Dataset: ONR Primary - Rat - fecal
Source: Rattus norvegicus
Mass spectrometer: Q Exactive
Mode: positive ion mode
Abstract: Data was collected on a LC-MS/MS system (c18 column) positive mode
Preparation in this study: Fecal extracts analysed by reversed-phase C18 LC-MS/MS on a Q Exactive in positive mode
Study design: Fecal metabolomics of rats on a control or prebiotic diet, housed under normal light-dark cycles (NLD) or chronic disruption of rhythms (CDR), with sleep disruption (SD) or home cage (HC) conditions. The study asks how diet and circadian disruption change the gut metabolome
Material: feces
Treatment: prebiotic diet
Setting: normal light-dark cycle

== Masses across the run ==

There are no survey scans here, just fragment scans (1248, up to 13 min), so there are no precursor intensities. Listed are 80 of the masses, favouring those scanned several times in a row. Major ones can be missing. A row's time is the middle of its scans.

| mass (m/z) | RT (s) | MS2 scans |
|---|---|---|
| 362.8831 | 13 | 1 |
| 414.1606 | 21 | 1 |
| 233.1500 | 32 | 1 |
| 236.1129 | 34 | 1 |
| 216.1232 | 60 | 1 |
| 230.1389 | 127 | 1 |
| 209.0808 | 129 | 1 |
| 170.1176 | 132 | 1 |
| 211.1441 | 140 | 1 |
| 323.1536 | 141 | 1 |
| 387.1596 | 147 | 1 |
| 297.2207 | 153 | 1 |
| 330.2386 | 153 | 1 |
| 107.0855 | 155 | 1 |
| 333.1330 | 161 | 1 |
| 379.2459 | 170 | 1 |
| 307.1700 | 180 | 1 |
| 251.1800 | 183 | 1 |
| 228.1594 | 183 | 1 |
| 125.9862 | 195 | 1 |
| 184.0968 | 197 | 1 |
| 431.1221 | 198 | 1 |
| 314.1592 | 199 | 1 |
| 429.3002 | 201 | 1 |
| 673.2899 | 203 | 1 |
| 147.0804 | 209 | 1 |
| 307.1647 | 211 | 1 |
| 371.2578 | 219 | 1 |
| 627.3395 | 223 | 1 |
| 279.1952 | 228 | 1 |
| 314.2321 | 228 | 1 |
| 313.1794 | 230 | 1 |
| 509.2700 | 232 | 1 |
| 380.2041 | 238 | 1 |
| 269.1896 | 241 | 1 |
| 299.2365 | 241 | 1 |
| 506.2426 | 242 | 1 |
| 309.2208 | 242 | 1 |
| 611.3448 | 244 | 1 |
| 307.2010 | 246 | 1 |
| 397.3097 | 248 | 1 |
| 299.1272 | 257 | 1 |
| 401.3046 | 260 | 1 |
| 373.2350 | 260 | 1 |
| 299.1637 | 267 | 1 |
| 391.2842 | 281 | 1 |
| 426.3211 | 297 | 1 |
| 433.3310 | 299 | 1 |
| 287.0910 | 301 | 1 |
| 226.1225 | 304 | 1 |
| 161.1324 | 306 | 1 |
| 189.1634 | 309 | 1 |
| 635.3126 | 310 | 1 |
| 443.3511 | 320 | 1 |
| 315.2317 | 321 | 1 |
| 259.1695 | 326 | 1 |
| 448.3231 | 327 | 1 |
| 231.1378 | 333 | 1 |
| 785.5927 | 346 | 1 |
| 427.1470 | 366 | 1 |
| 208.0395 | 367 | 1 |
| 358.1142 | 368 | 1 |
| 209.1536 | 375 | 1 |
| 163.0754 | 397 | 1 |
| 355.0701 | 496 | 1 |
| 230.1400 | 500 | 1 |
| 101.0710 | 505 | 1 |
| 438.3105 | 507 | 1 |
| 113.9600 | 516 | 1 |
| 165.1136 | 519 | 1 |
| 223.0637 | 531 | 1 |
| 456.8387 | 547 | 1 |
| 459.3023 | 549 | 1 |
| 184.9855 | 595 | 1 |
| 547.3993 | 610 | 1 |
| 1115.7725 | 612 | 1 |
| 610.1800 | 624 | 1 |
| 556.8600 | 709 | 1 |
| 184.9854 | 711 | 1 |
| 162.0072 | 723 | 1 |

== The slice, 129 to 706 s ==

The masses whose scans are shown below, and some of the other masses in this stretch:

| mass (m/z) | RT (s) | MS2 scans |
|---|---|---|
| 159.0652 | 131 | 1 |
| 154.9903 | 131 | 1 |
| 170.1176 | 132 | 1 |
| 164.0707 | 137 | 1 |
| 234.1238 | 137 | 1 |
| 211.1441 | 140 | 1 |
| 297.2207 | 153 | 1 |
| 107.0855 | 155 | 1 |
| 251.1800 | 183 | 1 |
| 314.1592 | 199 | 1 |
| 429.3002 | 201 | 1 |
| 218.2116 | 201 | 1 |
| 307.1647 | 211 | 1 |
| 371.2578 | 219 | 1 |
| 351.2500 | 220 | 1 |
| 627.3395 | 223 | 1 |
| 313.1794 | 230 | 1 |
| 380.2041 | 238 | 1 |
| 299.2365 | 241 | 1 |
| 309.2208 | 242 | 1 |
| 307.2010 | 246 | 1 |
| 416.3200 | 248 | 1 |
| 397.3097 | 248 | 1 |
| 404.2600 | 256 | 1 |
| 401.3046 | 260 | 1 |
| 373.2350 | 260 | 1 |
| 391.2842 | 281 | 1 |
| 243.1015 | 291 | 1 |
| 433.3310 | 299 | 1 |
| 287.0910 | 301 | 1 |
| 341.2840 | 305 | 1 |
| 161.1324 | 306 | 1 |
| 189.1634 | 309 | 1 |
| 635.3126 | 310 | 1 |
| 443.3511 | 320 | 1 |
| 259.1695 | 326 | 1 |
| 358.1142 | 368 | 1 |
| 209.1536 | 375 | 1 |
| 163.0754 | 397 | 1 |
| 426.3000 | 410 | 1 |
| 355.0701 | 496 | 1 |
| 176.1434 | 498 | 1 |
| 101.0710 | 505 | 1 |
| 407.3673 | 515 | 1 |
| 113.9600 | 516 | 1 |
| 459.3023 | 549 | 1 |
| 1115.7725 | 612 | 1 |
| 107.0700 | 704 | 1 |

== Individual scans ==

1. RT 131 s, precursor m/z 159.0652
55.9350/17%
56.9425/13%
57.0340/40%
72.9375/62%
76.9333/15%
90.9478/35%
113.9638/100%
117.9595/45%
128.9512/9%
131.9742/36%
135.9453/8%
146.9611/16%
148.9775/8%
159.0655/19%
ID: Best ion formula, uncertain: C7H11O4+. This spectrum alone may not be enough to confirm it. Some main peaks are unassigned, so the spectrum may be mixed.

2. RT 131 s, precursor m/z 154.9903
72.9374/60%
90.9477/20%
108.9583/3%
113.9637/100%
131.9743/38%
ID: Reads as inorganic or metal-containing ion. Confidence 0.80.

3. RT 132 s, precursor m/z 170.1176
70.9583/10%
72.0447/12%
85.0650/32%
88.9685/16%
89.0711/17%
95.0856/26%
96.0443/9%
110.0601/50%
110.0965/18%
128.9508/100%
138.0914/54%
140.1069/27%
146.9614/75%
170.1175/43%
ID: Likely formula C9H15NO2 ([M+H]+, ion C9H16NO2+). Confidence 0.75.
Peak assignments:
- m/z 170.1175 C9H16NO2+ (precursor)
- m/z 140.1069 C8H14NO+ loss of CH2O
- m/z 138.0914 C8H12NO+ loss of CH4O
- m/z 110.0965 C7H12N+ loss of C2H4O2
- m/z 110.0601 C6H8NO+ loss of C3H8O
- m/z 96.0443 C5H6NO+ loss of C4H10O
- m/z 95.0856 C7H11+ loss of C2H5NO2
- m/z 85.0650 C5H9O+ loss of C4H7NO
- m/z 72.0447 C3H6NO+ loss of C6H10O

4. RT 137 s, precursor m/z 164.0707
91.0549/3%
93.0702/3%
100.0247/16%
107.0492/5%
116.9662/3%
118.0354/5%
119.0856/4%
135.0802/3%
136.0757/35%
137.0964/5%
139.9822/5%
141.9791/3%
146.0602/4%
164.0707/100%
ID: The ion is C9H10NO2+. This scan alone may not settle the call. Confidence 0.98.
Peak assignments:
- m/z 164.0707 C9H10NO2+ (precursor)
- m/z 146.0602 C9H8NO+ loss of H2O
- m/z 136.0757 C8H10NO+ loss of CO
- m/z 107.0492 C7H7O+ loss of C2H3NO
- m/z 93.0702 C7H9+ loss of C2HNO2
- m/z 91.0549 C7H7+ loss of C2H3NO2

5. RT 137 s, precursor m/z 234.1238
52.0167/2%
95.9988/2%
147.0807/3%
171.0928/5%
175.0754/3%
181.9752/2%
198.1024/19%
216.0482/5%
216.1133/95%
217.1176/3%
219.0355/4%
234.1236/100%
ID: Best ion formula, uncertain: C12H16N3O2+. Confidence 0.62.
Peak assignments:
- m/z 234.1236 C12H16N3O2+ (precursor)
- m/z 216.1133 C12H14N3O+ loss of H2O
- m/z 198.1024 C12H12N3+ loss of 2 H2O
- m/z 171.0928 C11H11N2+ loss of CH5NO2

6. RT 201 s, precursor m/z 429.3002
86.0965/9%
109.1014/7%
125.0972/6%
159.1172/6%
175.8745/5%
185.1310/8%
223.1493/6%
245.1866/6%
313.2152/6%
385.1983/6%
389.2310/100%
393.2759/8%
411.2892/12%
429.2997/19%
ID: Losses from the precursor: H2O to 411.2892. Fragments with one fitting formula: 159.1172 C12H15+, 109.1014 C8H13+, 86.0965 C5H12N+.

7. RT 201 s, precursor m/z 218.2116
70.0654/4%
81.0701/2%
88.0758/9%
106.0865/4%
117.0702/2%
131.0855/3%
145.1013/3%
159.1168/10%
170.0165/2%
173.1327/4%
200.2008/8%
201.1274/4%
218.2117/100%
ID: The ion is C12H28NO2+.

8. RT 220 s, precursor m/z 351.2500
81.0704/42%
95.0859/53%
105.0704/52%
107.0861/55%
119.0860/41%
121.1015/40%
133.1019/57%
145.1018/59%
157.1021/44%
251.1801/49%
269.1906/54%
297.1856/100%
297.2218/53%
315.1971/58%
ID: Fragments with one fitting formula: 145.1018 C11H13+, 133.1019 C10H13+, 121.1015 C9H13+, 119.0860 C9H11+, 107.0861 C8H11+, 105.0704 C8H9+, 95.0859 C7H11+, 81.0704 C6H9+.

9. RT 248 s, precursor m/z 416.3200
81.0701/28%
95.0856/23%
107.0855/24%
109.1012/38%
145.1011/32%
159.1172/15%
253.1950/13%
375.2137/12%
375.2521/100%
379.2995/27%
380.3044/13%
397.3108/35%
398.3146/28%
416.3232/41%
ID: Fragments with one fitting formula: 159.1172 C12H15+, 145.1011 C11H13+, 109.1012 C8H13+, 107.0855 C8H11+, 95.0856 C7H11+, 81.0701 C6H9+.

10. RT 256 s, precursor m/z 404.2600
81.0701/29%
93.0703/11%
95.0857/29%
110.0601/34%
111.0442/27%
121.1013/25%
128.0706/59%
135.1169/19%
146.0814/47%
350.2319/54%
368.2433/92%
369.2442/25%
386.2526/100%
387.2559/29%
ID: Fragments with one fitting formula: 146.0814 C6H12NO3+, 135.1169 C10H15+, 128.0706 C6H10NO2+, 121.1013 C9H13+, 111.0442 C6H7O2+, 110.0601 C6H8NO+, 95.0857 C7H11+, 93.0703 C7H9+, 81.0701 C6H9+.

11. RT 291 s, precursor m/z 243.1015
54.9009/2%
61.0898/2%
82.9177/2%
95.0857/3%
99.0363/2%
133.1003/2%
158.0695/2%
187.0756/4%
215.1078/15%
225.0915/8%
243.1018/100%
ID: The ion is C15H15O3+.

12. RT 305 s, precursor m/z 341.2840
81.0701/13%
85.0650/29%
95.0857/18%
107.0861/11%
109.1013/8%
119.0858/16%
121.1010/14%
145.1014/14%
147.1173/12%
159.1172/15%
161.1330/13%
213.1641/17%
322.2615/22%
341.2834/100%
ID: Likely formula C24H40O3 ([M+H-2H2O]+, ion C24H37O+). Confidence 0.81.
Ranked candidates for C24H40O3 [M+H-2H2O]+:
- 0.10 CC(CCCO)C1CCC2=C3CCC4CC(O)CCC4(C)C3CC(O)C21C
- 0.03 CC(CCCO)C1C=CC2C3C(O)CC4CC(O)CCC4(C)C3CCC12C (in silico)
- 0.87 not listed
Peak assignments:
- m/z 341.2834 C24H37O+ (precursor)
- m/z 213.1641 C16H21+
- m/z 161.1330 C12H17+
- m/z 159.1172 C12H15+
- m/z 147.1173 C11H15+
- m/z 145.1014 C11H13+
- m/z 121.1010 C9H13+
- m/z 119.0858 C9H11+
- m/z 109.1013 C8H13+
- m/z 107.0861 C8H11+
- m/z 95.0857 C7H11+
- m/z 85.0650 C5H9O+
- m/z 81.0701 C6H9+

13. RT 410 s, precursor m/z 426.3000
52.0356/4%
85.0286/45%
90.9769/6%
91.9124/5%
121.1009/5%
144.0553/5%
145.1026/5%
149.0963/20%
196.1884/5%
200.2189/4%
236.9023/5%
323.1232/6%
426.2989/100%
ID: Best ion formula, uncertain: C27H40NO3+. Confidence 0.80.
Peak assignments:
- m/z 426.2989 C27H40NO3+ (precursor)
- m/z 149.0963 C10H13O+
- m/z 121.1009 C9H13+
- m/z 85.0286 C4H5O2+

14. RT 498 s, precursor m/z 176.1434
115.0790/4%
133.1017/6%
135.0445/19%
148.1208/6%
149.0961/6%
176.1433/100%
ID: The ion is C12H18N+. This scan alone may not settle the call.

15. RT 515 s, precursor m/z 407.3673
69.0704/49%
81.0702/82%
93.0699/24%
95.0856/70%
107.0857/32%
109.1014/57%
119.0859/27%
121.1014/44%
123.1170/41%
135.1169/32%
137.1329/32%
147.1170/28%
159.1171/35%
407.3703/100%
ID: Ranked ion formulas (unconfirmed): C30H47+, score 0.90. Under C30H47+: peaks explained: 159.1171 C12H15+, 147.1170 C11H15+, 137.1329 C10H17+, 135.1169 C10H15+, 123.1170 C9H15+, 121.1014 C9H13+, 119.0859 C9H11+, 109.1014 C8H13+, 107.0857 C8H11+, 95.0856 C7H11+, 93.0699 C7H9+, 81.0702 C6H9+, 69.0704 C5H9+.

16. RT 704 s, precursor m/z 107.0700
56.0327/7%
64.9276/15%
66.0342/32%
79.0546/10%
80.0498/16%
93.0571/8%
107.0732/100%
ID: Unassigned.

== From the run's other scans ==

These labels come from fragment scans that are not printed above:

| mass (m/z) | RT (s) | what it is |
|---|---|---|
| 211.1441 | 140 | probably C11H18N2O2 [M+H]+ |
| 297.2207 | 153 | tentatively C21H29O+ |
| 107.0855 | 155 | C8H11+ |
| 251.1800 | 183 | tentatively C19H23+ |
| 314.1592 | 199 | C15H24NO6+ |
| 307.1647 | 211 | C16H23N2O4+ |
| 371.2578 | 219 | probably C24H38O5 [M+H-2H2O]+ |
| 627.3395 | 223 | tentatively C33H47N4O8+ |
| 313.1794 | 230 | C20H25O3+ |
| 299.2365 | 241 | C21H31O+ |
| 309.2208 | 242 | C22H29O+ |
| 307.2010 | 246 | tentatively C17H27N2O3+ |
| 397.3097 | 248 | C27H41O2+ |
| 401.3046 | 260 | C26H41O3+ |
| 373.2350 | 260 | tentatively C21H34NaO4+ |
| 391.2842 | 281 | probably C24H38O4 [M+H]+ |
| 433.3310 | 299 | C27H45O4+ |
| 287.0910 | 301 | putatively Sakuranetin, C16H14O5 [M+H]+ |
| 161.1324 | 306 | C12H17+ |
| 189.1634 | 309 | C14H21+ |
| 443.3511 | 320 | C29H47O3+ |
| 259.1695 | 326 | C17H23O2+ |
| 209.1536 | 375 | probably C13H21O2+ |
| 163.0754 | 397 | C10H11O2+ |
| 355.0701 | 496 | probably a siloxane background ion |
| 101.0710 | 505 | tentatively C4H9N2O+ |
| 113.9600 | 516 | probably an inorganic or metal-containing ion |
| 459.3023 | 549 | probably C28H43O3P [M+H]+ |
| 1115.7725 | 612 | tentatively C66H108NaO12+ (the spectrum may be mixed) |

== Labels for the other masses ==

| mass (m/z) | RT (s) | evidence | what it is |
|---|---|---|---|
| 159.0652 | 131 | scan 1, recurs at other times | tentatively C7H11O4+ (the spectrum may be mixed) (perhaps background, or a peak's tail) |
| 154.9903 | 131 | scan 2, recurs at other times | probably an inorganic or metal-containing ion (perhaps background, or a peak's tail) |
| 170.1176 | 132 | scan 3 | probably C9H15NO2 [M+H]+ |
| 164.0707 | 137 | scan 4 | probably C9H10NO2+ |
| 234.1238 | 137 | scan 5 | tentatively C12H16N3O2+ |
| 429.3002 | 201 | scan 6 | not assigned |
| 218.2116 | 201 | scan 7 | probably C12H28NO2+ |
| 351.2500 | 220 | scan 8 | not assigned |
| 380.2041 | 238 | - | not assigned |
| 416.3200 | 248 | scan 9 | not assigned |
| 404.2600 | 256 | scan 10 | not assigned |
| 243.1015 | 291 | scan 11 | probably C15H15O3+ |
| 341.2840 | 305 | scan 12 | probably C24H40O3 [M+H-2H2O]+ |
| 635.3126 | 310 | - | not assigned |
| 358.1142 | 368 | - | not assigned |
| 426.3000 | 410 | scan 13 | tentatively C27H40NO3+ |
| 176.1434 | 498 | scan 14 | probably C12H18N+ |
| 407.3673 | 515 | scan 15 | not assigned |
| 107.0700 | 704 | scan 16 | not assigned |